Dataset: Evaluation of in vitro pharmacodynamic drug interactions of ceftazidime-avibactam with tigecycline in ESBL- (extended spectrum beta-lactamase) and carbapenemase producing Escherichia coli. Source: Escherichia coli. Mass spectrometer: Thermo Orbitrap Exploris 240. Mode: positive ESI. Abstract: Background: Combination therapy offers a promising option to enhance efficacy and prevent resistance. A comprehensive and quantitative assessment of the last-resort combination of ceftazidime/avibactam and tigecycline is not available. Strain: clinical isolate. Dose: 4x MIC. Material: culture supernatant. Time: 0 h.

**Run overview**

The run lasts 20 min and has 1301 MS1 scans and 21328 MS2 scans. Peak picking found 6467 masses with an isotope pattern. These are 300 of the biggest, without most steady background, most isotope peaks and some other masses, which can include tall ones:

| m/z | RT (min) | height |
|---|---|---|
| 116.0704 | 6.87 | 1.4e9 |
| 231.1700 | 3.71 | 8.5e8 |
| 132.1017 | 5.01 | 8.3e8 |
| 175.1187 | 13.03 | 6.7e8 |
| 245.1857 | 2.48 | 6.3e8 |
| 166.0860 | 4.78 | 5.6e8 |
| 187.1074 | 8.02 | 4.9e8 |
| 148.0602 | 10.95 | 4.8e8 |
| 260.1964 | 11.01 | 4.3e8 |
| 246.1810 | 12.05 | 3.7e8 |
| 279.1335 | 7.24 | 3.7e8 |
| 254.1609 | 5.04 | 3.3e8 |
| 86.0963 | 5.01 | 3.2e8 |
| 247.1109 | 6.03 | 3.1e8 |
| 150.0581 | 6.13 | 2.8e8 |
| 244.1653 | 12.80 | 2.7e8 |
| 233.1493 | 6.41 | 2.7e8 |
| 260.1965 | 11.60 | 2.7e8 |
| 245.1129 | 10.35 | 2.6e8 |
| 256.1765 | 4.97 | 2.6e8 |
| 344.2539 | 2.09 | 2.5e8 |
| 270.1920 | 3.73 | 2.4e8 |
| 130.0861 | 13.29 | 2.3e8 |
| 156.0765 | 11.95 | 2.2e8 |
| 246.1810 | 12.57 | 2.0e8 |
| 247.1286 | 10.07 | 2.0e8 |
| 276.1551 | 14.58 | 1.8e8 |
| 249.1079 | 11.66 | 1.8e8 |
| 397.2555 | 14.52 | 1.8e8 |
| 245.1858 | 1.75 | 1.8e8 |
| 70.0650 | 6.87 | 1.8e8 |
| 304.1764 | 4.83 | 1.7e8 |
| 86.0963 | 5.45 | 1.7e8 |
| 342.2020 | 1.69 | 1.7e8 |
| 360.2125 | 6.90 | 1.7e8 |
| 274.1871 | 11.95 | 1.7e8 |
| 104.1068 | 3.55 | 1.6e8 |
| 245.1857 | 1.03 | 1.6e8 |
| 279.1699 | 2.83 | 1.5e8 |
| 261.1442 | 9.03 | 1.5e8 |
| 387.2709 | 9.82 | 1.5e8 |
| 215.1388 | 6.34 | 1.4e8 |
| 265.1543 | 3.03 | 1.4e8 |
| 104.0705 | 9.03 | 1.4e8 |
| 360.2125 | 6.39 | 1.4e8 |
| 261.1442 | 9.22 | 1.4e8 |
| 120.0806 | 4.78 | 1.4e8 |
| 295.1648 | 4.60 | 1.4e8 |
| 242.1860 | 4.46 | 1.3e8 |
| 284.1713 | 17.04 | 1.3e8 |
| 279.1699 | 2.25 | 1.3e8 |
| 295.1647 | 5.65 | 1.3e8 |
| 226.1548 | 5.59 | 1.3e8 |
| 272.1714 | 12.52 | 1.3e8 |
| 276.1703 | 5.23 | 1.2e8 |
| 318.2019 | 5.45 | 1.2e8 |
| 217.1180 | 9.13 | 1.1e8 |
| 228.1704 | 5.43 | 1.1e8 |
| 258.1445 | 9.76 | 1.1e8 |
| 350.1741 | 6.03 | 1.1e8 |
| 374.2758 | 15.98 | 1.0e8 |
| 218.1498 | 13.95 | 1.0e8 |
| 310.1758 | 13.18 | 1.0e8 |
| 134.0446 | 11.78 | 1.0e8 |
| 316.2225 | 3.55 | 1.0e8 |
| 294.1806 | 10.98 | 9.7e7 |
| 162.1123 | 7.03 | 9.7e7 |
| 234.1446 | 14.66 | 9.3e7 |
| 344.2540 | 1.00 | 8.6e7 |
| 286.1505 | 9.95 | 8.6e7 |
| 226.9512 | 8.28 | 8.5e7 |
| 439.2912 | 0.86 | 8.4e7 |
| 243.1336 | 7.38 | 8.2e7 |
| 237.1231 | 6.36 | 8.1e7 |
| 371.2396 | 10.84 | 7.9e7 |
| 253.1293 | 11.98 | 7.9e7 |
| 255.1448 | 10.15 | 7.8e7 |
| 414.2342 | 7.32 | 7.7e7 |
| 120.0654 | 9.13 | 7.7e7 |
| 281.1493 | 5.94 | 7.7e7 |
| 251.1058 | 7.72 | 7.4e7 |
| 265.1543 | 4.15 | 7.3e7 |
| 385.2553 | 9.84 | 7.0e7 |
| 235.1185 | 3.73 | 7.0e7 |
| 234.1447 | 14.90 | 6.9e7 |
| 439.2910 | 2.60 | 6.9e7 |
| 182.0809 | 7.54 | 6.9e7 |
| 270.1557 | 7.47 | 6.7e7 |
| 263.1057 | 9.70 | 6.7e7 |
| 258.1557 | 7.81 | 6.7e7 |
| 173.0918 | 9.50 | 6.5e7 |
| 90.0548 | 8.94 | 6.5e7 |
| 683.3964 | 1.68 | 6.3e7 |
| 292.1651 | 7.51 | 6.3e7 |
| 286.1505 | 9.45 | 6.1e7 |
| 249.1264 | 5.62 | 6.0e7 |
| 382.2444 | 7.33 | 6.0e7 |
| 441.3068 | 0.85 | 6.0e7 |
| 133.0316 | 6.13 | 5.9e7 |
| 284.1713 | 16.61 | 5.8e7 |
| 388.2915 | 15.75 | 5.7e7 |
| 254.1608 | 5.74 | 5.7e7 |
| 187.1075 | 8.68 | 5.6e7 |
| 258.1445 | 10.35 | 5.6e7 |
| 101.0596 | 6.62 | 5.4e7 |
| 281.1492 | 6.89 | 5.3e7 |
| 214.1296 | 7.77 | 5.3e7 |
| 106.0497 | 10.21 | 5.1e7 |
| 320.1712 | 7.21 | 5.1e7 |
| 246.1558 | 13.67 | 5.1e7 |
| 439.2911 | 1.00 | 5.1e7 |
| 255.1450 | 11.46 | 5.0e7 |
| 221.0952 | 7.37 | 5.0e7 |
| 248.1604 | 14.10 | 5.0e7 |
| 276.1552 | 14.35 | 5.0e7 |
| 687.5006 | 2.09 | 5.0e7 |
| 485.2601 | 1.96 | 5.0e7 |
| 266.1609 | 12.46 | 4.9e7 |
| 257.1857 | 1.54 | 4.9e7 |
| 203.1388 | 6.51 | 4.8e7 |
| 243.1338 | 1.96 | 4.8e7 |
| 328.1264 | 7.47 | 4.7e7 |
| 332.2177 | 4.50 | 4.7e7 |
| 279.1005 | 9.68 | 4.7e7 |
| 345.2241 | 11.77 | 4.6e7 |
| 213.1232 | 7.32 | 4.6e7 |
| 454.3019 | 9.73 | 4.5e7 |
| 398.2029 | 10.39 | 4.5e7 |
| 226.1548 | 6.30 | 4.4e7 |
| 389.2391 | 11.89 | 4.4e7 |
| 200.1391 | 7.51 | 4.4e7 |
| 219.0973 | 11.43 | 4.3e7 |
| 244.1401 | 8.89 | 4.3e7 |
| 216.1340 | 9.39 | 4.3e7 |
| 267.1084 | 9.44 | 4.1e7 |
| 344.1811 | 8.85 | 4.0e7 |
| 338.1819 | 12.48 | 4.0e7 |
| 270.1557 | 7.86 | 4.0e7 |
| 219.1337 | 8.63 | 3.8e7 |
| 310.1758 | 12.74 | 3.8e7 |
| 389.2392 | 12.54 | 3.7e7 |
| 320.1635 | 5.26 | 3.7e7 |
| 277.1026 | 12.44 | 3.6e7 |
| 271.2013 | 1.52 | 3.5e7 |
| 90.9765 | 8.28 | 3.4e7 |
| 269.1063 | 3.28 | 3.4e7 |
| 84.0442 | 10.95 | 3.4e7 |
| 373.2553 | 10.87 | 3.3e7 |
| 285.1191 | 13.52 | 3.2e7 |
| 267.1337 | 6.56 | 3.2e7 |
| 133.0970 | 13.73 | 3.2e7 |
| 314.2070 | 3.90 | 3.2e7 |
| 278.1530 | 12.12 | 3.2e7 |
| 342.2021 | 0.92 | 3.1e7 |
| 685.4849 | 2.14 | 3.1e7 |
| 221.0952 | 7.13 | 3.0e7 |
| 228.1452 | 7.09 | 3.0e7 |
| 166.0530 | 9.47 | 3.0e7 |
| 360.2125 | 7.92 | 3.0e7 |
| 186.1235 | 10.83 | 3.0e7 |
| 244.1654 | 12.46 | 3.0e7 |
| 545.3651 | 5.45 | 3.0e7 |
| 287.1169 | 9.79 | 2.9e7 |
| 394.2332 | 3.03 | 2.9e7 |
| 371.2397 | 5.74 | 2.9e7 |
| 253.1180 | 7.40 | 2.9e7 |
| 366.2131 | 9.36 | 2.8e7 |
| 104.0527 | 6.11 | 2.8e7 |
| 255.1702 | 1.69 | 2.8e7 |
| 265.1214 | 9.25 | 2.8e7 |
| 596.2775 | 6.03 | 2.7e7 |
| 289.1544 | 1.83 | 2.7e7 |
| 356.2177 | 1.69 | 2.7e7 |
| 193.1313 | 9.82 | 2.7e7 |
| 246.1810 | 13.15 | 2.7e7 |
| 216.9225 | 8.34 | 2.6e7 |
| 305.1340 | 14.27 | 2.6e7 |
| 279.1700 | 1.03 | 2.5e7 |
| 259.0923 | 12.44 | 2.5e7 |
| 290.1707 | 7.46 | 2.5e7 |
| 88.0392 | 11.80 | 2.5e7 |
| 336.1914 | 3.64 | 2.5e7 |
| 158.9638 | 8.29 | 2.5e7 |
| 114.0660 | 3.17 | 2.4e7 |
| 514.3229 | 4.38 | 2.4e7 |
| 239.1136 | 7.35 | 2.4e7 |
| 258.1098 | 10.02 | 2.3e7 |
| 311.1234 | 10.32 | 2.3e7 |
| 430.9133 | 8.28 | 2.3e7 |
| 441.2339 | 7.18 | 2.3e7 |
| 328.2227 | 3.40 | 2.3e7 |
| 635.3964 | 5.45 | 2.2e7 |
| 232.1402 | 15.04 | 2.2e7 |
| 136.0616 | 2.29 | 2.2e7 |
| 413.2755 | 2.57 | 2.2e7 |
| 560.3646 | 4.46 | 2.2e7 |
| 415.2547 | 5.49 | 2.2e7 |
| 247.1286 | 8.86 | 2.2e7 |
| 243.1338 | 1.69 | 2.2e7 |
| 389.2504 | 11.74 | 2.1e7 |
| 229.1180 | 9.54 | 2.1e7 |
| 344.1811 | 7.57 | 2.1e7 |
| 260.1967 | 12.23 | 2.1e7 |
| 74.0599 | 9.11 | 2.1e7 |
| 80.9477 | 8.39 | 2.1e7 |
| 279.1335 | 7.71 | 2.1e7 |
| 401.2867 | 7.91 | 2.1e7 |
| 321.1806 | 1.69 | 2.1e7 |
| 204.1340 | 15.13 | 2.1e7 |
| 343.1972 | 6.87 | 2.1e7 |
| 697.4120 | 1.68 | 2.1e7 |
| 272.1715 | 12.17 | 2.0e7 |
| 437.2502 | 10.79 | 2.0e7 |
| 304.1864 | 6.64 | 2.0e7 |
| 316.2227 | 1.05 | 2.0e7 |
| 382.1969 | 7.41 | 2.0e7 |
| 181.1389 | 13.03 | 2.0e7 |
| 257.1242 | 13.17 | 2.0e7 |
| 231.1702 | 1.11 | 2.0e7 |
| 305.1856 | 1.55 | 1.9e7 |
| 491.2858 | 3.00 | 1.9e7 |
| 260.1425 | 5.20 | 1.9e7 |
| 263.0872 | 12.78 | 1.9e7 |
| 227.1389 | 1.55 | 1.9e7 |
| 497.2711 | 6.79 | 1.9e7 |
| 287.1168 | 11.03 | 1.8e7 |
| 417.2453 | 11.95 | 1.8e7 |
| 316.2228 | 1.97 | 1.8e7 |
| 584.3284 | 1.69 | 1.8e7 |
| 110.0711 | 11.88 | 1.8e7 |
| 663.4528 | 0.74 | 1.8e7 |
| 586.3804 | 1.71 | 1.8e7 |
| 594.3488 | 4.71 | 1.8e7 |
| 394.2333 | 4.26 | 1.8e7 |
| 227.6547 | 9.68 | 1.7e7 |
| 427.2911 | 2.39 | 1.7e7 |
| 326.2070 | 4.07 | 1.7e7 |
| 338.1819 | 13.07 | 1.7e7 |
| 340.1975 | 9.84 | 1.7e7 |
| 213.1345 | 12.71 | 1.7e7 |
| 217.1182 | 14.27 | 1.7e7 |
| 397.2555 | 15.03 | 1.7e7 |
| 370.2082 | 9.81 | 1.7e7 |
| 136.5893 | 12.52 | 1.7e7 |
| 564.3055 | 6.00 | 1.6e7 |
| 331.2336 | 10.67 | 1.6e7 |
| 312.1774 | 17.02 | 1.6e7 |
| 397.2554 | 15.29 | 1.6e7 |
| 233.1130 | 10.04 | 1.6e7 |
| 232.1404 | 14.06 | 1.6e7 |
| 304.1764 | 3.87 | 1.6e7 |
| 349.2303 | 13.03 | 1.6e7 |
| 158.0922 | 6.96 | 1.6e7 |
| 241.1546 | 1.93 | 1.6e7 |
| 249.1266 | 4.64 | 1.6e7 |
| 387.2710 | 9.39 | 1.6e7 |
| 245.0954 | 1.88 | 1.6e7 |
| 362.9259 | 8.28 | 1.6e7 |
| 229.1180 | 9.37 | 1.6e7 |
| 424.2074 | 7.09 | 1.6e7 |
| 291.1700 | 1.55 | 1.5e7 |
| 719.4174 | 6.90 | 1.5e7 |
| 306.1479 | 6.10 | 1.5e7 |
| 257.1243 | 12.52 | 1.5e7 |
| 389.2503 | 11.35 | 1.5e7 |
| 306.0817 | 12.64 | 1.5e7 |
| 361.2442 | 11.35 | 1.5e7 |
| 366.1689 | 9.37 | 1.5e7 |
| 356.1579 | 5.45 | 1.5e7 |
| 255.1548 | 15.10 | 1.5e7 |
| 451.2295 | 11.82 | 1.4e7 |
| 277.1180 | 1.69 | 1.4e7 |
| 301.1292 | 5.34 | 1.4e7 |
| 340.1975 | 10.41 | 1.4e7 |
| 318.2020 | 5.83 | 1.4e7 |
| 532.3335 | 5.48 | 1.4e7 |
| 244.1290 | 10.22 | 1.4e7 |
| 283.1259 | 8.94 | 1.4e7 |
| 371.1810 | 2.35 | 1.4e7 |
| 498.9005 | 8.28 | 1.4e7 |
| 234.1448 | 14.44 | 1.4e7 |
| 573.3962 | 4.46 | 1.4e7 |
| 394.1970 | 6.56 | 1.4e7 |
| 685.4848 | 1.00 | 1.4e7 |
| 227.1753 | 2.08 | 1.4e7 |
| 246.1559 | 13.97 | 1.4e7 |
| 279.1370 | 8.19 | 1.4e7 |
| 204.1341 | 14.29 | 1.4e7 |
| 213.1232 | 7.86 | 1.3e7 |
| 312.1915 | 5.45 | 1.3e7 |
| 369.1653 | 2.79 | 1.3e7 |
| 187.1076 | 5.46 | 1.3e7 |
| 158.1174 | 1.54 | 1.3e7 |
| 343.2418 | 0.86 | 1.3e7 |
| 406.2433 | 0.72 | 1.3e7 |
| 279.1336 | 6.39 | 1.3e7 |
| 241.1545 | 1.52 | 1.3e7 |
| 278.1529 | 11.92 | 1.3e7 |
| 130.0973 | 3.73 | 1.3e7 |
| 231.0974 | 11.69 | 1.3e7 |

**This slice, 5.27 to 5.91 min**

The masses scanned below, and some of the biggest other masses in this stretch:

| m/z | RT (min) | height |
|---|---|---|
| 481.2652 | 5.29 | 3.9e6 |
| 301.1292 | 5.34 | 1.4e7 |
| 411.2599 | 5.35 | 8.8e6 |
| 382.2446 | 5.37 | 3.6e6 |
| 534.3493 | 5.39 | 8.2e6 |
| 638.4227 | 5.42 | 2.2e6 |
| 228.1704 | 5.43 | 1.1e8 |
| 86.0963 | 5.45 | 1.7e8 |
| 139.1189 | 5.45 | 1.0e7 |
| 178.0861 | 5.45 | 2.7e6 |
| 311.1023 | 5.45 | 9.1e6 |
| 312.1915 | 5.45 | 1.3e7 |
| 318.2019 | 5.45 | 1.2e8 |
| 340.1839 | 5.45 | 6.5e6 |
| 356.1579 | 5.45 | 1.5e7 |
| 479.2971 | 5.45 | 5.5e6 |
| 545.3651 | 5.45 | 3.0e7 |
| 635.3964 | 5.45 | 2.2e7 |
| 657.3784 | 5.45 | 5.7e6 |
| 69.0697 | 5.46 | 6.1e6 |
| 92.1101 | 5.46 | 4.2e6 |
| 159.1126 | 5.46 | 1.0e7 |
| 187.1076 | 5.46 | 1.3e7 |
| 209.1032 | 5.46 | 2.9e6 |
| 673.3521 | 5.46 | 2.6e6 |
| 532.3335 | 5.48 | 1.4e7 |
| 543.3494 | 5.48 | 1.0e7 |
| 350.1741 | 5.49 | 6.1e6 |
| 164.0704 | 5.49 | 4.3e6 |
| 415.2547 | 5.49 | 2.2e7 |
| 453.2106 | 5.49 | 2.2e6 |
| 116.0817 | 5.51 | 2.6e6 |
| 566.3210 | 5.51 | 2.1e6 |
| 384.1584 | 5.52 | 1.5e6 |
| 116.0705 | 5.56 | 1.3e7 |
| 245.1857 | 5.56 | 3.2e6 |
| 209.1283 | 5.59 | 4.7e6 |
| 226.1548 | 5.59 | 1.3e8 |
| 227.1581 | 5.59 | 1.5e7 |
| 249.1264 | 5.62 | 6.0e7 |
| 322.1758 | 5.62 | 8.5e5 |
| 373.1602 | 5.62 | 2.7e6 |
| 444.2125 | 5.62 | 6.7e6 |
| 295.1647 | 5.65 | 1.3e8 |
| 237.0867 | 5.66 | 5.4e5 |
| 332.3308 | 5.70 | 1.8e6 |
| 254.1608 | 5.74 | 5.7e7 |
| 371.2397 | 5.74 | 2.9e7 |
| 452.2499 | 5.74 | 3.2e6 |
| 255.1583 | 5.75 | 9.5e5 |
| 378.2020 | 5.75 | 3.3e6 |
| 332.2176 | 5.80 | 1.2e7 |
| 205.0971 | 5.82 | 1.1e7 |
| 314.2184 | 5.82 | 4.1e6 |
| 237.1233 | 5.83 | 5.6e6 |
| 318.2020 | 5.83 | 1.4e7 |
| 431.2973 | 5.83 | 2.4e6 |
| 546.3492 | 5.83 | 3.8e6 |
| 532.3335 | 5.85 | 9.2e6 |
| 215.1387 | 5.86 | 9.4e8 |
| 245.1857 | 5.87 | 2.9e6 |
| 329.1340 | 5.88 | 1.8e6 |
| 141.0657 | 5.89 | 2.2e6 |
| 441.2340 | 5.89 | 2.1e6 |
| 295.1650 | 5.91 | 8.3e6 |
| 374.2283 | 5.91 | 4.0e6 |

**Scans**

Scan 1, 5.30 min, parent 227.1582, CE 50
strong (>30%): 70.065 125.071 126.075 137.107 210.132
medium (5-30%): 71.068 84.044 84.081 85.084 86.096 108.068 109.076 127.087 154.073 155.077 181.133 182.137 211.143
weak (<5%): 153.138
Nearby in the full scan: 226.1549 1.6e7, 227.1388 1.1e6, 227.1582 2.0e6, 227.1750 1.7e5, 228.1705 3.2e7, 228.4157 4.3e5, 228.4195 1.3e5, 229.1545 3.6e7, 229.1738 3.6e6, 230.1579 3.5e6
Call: Ion C11H20N3O2+, likely [M+H]+ of C11H19N3O2; structure open. Likely class: Carboxylic acids and derivatives. What was isolated is the M+1 isotope of that ion.

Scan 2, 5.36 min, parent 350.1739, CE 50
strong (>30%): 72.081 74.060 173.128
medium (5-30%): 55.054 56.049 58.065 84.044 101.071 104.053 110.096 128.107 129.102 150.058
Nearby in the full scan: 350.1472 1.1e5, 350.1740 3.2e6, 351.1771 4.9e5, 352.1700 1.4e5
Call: [M+H]+ of C14H27N3O5S; a weak lead is Thr-Val-Met, CSCCC(NC(=O)C(NC(=O)C(N)C(C)O)C(C)C)C(=O)O or something close to it. Likely class: Carboxylic acids and derivatives.
Peaks:
- m/z 55.054 C4H7+
- m/z 56.049 C3H6N+
- m/z 58.065 C3H8N+
- m/z 72.081 C4H10N+
- m/z 74.060 C3H8NO+
- m/z 84.044 C4H6NO+
- m/z 101.071 C4H9N2O+
- m/z 104.053 C4H10NS+
- m/z 110.096 C7H12N+
- m/z 128.107 C7H14NO+
- m/z 129.102 C6H13N2O+
- m/z 150.058 C5H12NO2S+
- m/z 173.128 C8H17N2O2+

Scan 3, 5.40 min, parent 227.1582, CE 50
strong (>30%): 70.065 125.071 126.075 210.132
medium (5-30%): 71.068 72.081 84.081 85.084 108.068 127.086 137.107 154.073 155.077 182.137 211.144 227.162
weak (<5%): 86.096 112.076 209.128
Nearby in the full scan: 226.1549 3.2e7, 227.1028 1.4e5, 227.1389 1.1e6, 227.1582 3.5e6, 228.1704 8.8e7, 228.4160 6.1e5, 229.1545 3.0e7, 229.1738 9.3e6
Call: The ion is C11H20N3O2+. What was isolated is the M+1 isotope of that ion.

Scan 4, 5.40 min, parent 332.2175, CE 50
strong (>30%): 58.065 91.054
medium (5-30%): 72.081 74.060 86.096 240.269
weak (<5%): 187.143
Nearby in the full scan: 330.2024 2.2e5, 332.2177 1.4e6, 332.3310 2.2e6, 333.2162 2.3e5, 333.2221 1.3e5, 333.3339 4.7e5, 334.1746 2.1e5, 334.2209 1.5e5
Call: Ion C15H30N3O5+, likely [M+H]+ of C15H29N3O5; structure open. A better scan would help confirm this. The spectrum may be mixed.
Peaks:
- m/z 58.065 C3H8N+
- m/z 72.081 C4H10N+
- m/z 74.060 C3H8NO+
- m/z 86.096 C5H12N+
- m/z 91.054 C7H7+
- m/z 187.143 C9H19N2O2+
Possible structures for C15H29N3O5 [M+H]+ (probability):
- 0.45 Ile-Thr-Val, CCC(C)C(N)C(=O)NC(C(=O)NC(C(=O)O)C(C)C)C(C)O
- 0.07 Leu-Thr-Val, CC(C)CC(N)C(=O)NC(C(=O)NC(C(=O)O)C(C)C)C(C)O
- 0.48 something else

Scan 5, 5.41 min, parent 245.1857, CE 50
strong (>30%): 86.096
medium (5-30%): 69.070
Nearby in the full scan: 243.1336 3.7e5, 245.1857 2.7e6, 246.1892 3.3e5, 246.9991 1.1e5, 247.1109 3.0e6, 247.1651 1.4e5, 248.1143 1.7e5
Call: [M+H]+ of C12H24N2O3; a weak lead is H-Leu-Ile-OH, CCC(C)C(NC(=O)C(N)CC(C)C)C(=O)O or something close to it. Likely class: Carboxylic acids and derivatives.
Peaks:
- m/z 69.070 C5H9+
- m/z 86.096 C5H12N+

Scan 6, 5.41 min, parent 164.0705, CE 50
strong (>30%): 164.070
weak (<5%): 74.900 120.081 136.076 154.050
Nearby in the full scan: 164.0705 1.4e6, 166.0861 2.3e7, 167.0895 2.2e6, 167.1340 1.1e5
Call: Ion C9H10NO2+, likely [M+H]+ of C9H9NO2; structure open.

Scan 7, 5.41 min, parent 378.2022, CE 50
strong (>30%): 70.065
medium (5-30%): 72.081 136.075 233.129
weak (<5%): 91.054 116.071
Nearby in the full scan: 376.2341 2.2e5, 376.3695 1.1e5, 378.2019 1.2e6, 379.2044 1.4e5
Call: [M+H]+ of C19H27N3O5; a weak lead is Pro-Tyr-Val, CC(C)C(NC(=O)C(Cc1ccc(O)cc1)NC(=O)C1CCCN1)C(=O)O or something close to it.
Peaks:
- m/z 70.065 C4H8N+
- m/z 72.081 C4H10N+
- m/z 91.054 C7H7+
- m/z 116.071 C5H10NO2+
- m/z 136.075 C8H10NO+
Possible structures for C19H27N3O5 [M+H]+ (probability):
- 0.20 Pro-Tyr-Val, CC(C)C(NC(=O)C(Cc1ccc(O)cc1)NC(=O)C1CCCN1)C(=O)O
- 0.07 Val-Tyr-Pro, CC(C)C(N)C(=O)NC(Cc1ccc(O)cc1)C(=O)N1CCCC1C(=O)O
- 0.06 Tyr-Val-Pro, CC(C)C(NC(=O)C(N)Cc1ccc(O)cc1)C(=O)N1CCCC1C(=O)O
- 0.67 something else

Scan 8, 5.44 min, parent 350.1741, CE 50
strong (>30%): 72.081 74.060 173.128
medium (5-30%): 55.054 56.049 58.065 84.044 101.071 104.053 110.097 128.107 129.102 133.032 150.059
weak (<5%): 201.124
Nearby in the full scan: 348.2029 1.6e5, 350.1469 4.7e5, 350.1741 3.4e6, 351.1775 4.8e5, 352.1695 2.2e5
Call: [M+H]+ of C14H27N3O5S; a weak lead is Thr-Val-Met, CSCCC(NC(=O)C(NC(=O)C(N)C(C)O)C(C)C)C(=O)O or something close to it. Likely class: Carboxylic acids and derivatives.
Peaks:
- m/z 55.054 C4H7+
- m/z 56.049 C3H6N+
- m/z 58.065 C3H8N+
- m/z 72.081 C4H10N+
- m/z 74.060 C3H8NO+
- m/z 84.044 C4H6NO+
- m/z 101.071 C4H9N2O+
- m/z 104.053 C4H10NS+
- m/z 110.097 C7H12N+
- m/z 128.107 C7H14NO+
- m/z 129.102 C6H13N2O+
- m/z 133.032 C5H9O2S+
- m/z 150.059 C5H12NO2S+
- m/z 173.128 C8H17N2O2+
- m/z 201.124 C9H17N2O3+

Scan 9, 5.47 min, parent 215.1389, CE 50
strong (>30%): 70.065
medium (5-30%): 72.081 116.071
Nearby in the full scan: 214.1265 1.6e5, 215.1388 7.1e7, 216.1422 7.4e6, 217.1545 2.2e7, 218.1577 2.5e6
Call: Likely H-Pro-Val-OH, CC(C)C(NC(=O)C1CCCN1)C(=O)O or a close isomer (C10H18N2O3, [M+H]+). Likely class: Carboxylic acids and derivatives.
Peaks:
- m/z 70.065 C4H8N+
- m/z 72.081 C4H10N+
- m/z 116.071 C5H10NO2+ (loss of C5H9NO)

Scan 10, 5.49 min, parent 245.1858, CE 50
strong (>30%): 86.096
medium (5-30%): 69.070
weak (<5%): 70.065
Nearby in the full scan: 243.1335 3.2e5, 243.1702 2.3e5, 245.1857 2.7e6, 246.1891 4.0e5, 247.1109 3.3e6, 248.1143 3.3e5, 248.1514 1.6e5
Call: [M+H]+ of C12H24N2O3; a weak lead is H-Leu-Ile-OH, CCC(C)C(NC(=O)C(N)CC(C)C)C(=O)O or something close to it. Likely class: Carboxylic acids and derivatives.
Peaks:
- m/z 69.070 C5H9+
- m/z 70.065 C4H8N+
- m/z 86.096 C5H12N+

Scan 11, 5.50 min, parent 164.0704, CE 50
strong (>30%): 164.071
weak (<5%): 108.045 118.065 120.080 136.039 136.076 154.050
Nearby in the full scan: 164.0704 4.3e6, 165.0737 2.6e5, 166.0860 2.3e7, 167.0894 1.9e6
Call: The ion is C9H10NO2+. Likely class: Pyridines and derivatives.
Peaks:
- m/z 108.045 C6H6NO+ (loss of C3H4O)
- m/z 118.065 C8H8N+ (loss of CH2O2)
- m/z 120.080 C8H10N+ (loss of CO2)
- m/z 136.039 C7H6NO2+ (loss of C2H4)
- m/z 136.076 C8H10NO+ (loss of CO)
- m/z 164.071 precursor
Possible structures for C9H9NO2 [M+H]+ (probability):
- 0.19 2-cyclopropylpyridine-4-carboxylic acid, O=C(O)c1ccnc(C2CC2)c1
- 0.81 something else

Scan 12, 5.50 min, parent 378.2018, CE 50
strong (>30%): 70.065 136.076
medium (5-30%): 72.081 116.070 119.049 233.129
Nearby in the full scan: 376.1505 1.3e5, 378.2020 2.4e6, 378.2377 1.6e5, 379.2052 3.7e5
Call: [M+H]+ of C19H27N3O5; a weak lead is Pro-Tyr-Val, CC(C)C(NC(=O)C(Cc1ccc(O)cc1)NC(=O)C1CCCN1)C(=O)O or something close to it.
Peaks:
- m/z 70.065 C4H8N+
- m/z 72.081 C4H10N+
- m/z 116.070 C5H10NO2+
- m/z 119.049 C8H7O+
- m/z 136.076 C8H10NO+
- m/z 233.129 C13H17N2O2+
Possible structures for C19H27N3O5 [M+H]+ (probability):
- 0.20 Pro-Tyr-Val, CC(C)C(NC(=O)C(Cc1ccc(O)cc1)NC(=O)C1CCCN1)C(=O)O
- 0.07 Val-Tyr-Pro, CC(C)C(N)C(=O)NC(Cc1ccc(O)cc1)C(=O)N1CCCC1C(=O)O
- 0.06 Tyr-Val-Pro, CC(C)C(NC(=O)C(N)Cc1ccc(O)cc1)C(=O)N1CCCC1C(=O)O
- 0.67 something else

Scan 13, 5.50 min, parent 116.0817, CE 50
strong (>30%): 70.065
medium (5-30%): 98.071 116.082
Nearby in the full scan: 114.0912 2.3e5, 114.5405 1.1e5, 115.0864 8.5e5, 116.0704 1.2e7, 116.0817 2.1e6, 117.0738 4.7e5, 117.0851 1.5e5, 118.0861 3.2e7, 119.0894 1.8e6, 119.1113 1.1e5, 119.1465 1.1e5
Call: Ion C4H10N3O+, likely [M+H]+ of C4H9N3O; structure open. The spectrum may be mixed.

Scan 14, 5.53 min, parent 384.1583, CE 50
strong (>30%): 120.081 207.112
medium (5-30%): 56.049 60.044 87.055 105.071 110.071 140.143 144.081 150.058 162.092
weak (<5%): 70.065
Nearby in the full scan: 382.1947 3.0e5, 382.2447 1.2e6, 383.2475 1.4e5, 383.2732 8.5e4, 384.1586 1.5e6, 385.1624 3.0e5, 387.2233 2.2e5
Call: Likely Ser-Phe-Met, CSCCC(NC(=O)C(Cc1ccccc1)NC(=O)C(N)CO)C(=O)O or a close isomer (C17H25N3O5S, [M+H]+). Likely class: Polypeptides.
Peaks:
- m/z 56.049 C3H6N+
- m/z 60.044 C2H6NO+
- m/z 70.065 C4H8N+
- m/z 87.055 C3H7N2O+
- m/z 105.071 C8H9+
- m/z 110.071 C5H8N3+
- m/z 120.081 C8H10N+
- m/z 140.143 C9H18N+
- m/z 144.081 C10H10N+
- m/z 150.058 C5H12NO2S+
- m/z 162.092 C10H12NO+
- m/z 207.112 C11H15N2O2+

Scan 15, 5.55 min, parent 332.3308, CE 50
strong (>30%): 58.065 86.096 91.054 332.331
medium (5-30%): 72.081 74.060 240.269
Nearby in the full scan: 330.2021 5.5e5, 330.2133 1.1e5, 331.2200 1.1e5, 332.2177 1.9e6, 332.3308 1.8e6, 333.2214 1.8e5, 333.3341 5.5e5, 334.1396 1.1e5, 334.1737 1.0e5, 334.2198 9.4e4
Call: [M]+ of C23H42N: Benzyl-dimethyl-tetradecylammonium, CCCCCCCCCCCCCC[N+](C)(C)Cc1ccccc1, or an isomer much like it. Likely class: Benzene and substituted derivatives.
Peaks:
- m/z 58.065 C3H8N+
- m/z 72.081 C4H10N+
- m/z 86.096 C5H12N+
- m/z 91.054 C7H7+
- m/z 240.269 C16H34N+ (loss of C7H8)
- m/z 332.331 precursor

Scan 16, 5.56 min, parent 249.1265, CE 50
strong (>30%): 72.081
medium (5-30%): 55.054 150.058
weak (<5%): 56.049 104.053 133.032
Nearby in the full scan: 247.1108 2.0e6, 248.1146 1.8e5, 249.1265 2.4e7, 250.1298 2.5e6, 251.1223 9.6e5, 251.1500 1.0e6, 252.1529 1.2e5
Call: C10H20N2O3S, [M+H]+, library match (level 2). SMILES CSCCC(NC(=O)C(N)C(C)C)C(=O)O. Class: Carboxylic acids and derivatives.
Peaks:
- m/z 55.054 C4H7+
- m/z 56.049 C3H6N+
- m/z 72.081 C4H10N+ valine immonium
- m/z 104.053 C4H10NS+
- m/z 133.032 C5H9O2S+ from *C(CCSC)C(=O)O
- m/z 150.058 C5H12NO2S+ from *NC(CCSC)C(=O)O

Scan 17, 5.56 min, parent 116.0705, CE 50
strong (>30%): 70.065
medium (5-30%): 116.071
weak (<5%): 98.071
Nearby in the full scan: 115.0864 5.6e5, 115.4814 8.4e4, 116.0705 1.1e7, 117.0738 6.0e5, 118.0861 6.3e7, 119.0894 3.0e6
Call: C5H9NO2, seen as [M+H]+; assigned to Proline, O=C(O)C1CCCN1. Likely class: Carboxylic acids and derivatives.
Peaks:
- m/z 70.065 C4H8N+ pyrrolinium (proline/pyrrolidine immonium)
- m/z 116.071 precursor
Possible structures for C5H9NO2 [M+H]+ (probability):
- 0.96 Proline, O=C(O)C1CCCN1
- 0.04 something else

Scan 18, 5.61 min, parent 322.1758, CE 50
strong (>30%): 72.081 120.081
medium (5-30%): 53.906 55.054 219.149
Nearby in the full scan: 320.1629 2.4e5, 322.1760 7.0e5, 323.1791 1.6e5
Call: Ion C16H24N3O4+, likely [M+H]+ of C16H23N3O4; structure open.
Peaks:
- m/z 55.054 C4H7+
- m/z 72.081 C4H10N+
- m/z 120.081 C8H10N+
- m/z 219.149 C13H19N2O+
Possible structures for C16H23N3O4 [M+H]+ (probability):
- 0.12 Val-Phe-Gly, CC(C)C(N)C(=O)NC(Cc1ccccc1)C(=O)NCC(=O)O
- 0.88 something else

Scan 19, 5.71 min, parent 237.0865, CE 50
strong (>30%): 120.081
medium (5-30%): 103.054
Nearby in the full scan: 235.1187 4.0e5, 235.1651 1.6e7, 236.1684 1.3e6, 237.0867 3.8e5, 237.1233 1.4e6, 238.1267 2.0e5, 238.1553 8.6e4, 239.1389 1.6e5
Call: Ion formula probably C11H13N2O4+. The spectrum may be mixed.
Peaks:
- m/z 103.054 C8H7+
- m/z 120.081 C8H10N+

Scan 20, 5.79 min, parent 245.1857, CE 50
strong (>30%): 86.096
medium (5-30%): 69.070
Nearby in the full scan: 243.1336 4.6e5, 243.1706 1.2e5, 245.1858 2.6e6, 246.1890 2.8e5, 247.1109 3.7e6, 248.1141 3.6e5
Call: [M+H]+ of C12H24N2O3; a weak lead is H-Leu-Ile-OH, CCC(C)C(NC(=O)C(N)CC(C)C)C(=O)O or something close to it. Likely class: Carboxylic acids and derivatives.
Peaks:
- m/z 69.070 C5H9+
- m/z 86.096 C5H12N+

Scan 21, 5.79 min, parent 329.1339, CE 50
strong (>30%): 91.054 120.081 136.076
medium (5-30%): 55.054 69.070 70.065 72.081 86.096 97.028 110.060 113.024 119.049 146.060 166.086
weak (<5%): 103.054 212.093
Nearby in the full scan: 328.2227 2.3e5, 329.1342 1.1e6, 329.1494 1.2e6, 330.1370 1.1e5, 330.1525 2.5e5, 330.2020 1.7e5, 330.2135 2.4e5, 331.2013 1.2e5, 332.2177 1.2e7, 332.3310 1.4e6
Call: Candidate ion formulas, none certain: C14H21N2O7+, score 0.80. If right, neutral C14H20N2O7, [M+H]+. Under C14H21N2O7+: peaks explained: 166.086 C9H12NO2+, 146.060 C9H8NO+, 136.076 C8H10NO+, 120.081 C8H10N+, 119.049 C8H7O+, 113.024 C5H5O3+, 110.060 C6H8NO+, 103.054 C8H7+, 97.028 C5H5O2+, 91.054 C7H7+, 86.096 C5H12N+, 72.081 C4H10N+, 70.065 C4H8N+, 69.070 C5H9+, 55.054 C4H7+. The spectrum may be mixed.

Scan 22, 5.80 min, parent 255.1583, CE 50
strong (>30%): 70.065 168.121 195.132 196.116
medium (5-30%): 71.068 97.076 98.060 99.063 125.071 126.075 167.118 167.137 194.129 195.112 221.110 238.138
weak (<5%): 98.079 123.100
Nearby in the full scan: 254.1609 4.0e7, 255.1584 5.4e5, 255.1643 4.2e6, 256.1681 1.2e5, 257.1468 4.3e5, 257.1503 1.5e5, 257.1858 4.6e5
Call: By mass alone: 97.076 C5H9N2+, 70.065 C4H8N+. Commonly read as 70.065 (proline immonium), though other structures fit. The spectrum may be mixed.

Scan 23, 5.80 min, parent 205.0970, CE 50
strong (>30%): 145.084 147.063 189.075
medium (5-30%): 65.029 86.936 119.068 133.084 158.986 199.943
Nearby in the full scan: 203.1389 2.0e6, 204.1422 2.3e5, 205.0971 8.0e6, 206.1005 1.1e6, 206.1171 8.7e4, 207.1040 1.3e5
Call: Ion formula probably C11H13N2O2+. Much of the strong signal is not assigned to this ion.

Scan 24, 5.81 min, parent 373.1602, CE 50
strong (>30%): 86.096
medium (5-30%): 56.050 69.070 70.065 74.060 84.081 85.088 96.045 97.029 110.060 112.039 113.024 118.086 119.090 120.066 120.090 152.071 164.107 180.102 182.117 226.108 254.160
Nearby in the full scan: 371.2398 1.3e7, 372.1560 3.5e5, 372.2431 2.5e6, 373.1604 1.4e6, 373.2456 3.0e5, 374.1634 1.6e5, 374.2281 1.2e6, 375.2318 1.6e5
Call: Ion formula probably C14H27N3NaO5S+. What was isolated is the M+1 isotope of that ion.

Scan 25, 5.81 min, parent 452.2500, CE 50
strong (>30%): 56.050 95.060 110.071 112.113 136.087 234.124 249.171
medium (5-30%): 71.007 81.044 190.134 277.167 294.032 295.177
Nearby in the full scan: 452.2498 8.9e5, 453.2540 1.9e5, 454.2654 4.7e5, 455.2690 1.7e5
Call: Ion formula probably C21H34N5O6+. A better scan would help confirm this.
Peaks:
- m/z 56.050 C3H6N+
- m/z 81.044 C4H5N2+
- m/z 95.060 C5H7N2+
- m/z 110.071 C5H8N3+
- m/z 112.113 C7H14N+
- m/z 136.087 C7H10N3+
- m/z 190.134 C11H16N3+
- m/z 234.124 C12H16N3O2+
- m/z 249.171 C13H21N4O+
- m/z 277.167 C16H23NO3+•
- m/z 295.177 C14H23N4O3+

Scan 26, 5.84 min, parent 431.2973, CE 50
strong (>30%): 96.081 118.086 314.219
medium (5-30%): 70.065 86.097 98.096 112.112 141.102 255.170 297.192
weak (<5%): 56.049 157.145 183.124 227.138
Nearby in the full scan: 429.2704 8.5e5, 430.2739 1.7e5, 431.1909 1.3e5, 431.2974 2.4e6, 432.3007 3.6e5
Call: Formula C19H38N6O5 ([M+H]+), rings plus double bonds: 4. No structure assigned.
Peaks:
- m/z 56.049 C3H6N+
- m/z 70.065 C4H8N+
- m/z 86.097 C5H12N+
- m/z 96.081 C6H10N+
- m/z 98.096 C6H12N+
- m/z 112.112 C7H14N+
- m/z 118.086 C5H12NO2+
- m/z 141.102 C7H13N2O+
- m/z 157.145 C7H17N4+
- m/z 183.124 C8H15N4O+
- m/z 227.138 C11H19N2O3+
- m/z 255.170 C13H23N2O3+
- m/z 297.192 C14H25N4O3+
- m/z 314.219 C14H28N5O3+

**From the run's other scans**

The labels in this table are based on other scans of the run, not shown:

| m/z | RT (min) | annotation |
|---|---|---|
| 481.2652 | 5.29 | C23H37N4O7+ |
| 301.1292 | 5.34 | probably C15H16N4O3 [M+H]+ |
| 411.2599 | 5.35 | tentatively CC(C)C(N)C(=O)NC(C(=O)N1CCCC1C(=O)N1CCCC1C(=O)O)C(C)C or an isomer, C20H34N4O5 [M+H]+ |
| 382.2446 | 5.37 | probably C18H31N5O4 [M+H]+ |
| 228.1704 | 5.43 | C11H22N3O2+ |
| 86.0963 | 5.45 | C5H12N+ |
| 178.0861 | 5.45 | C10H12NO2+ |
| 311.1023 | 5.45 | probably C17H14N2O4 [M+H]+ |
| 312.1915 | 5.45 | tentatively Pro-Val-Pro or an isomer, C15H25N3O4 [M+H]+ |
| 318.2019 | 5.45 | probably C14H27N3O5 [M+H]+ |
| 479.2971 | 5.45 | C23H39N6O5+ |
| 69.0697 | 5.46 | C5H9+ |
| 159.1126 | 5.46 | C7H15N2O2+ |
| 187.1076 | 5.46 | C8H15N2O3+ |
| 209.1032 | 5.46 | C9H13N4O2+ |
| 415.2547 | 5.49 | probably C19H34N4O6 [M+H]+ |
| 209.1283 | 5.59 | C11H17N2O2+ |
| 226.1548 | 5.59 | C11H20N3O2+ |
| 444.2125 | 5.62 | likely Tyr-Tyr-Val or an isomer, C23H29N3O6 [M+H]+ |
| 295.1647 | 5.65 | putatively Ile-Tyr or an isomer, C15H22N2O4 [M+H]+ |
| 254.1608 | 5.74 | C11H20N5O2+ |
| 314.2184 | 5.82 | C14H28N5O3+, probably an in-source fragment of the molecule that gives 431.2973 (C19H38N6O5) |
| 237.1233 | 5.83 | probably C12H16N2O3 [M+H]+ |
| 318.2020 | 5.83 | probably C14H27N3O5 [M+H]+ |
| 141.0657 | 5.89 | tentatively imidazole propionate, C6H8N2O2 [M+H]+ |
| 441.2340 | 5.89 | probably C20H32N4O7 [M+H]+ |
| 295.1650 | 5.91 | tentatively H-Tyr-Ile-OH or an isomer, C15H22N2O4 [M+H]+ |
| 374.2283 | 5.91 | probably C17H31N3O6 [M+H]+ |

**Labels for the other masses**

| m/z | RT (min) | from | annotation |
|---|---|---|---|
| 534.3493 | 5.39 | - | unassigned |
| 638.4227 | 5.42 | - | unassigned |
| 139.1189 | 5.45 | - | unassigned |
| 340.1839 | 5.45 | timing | probably [M+Na]+ of the molecule that gives 318.2019 (C14H27N3O5) |
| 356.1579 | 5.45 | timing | probably [M+K]+ of the molecule that gives 318.2019 (C14H27N3O5) |
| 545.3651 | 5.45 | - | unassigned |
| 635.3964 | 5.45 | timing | probably [2M+H]+ of the molecule that gives 318.2019 (C14H27N3O5) |
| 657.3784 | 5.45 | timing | probably [2M+Na]+ of the molecule that gives 318.2019 (C14H27N3O5) |
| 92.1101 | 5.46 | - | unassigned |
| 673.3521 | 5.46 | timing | probably [2M+K]+ of the molecule that gives 318.2019 (C14H27N3O5) |
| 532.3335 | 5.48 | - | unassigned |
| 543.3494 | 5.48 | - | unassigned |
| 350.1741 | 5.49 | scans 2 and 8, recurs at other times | tentatively Thr-Val-Met or an isomer, C14H27N3O5S [M+H]+ (perhaps background, or a peak's tail) |
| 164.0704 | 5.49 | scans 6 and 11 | probably C9H9NO2 [M+H]+ |
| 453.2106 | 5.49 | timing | probably [M+K]+ of the molecule that gives 415.2547 (C19H34N4O6) |
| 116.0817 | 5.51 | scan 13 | probably C4H9N3O [M+H]+ (the spectrum may be mixed) |
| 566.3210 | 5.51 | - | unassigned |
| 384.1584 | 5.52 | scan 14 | likely Ser-Phe-Met or an isomer, C17H25N3O5S [M+H]+ |
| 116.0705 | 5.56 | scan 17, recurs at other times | Proline, C5H9NO2 [M+H]+ (perhaps background, or a peak's tail) |
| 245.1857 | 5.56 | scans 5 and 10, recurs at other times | tentatively H-Leu-Ile-OH or an isomer, C12H24N2O3 [M+H]+ (perhaps background, or a peak's tail) |
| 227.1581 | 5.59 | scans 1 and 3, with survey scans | probably an isotope peak of 226.1548 |
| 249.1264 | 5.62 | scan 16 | putatively CSCCC(NC(=O)C(N)C(C)C)C(=O)O, C10H20N2O3S [M+H]+ |
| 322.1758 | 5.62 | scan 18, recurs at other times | probably C16H23N3O4 [M+H]+ (perhaps background, or a peak's tail) |
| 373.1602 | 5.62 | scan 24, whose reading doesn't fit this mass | unassigned |
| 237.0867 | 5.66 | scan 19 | tentatively C11H13N2O4+ (the spectrum may be mixed) |
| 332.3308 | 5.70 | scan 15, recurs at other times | Benzyl-dimethyl-tetradecylammonium or an isomer, C23H42N [M]+, usually a lab contaminant (perhaps background, or a peak's tail) |
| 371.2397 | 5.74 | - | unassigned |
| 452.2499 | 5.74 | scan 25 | tentatively C21H34N5O6+ |
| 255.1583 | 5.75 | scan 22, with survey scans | probably an isotope peak of 254.1608 |
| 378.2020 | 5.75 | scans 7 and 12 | tentatively Pro-Tyr-Val or an isomer, C19H27N3O5 [M+H]+ |
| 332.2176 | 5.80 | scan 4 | probably C15H29N3O5 [M+H]+ (the spectrum may be mixed) |
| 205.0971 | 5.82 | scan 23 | tentatively C11H13N2O2+ (the spectrum may be mixed) |
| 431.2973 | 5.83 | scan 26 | probably C19H38N6O5 [M+H]+ |
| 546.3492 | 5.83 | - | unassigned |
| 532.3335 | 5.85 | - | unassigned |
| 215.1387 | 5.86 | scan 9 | likely H-Pro-Val-OH or an isomer, C10H18N2O3 [M+H]+ |
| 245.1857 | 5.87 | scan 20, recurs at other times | tentatively H-Leu-Ile-OH or an isomer, C12H24N2O3 [M+H]+ (perhaps background, or a peak's tail) |
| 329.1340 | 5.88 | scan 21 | unassigned |

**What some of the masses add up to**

- At 5.45 min, 6 masses probably come from one molecule, C14H27N3O5: 318.2019 [M+H]+, 340.1839 [M+Na]+, 356.1579 [M+K]+, 635.3964 [2M+H]+, 657.3784 [2M+Na]+ and 673.3521 [2M+K]+.
- At 5.49 min, 2 masses probably come from one molecule, C19H34N4O6: 415.2547 [M+H]+ and 453.2106 [M+K]+.
- At 5.83 min, 2 masses probably come from one molecule, C19H38N6O5: 431.2973 [M+H]+ and 314.2184 fragment.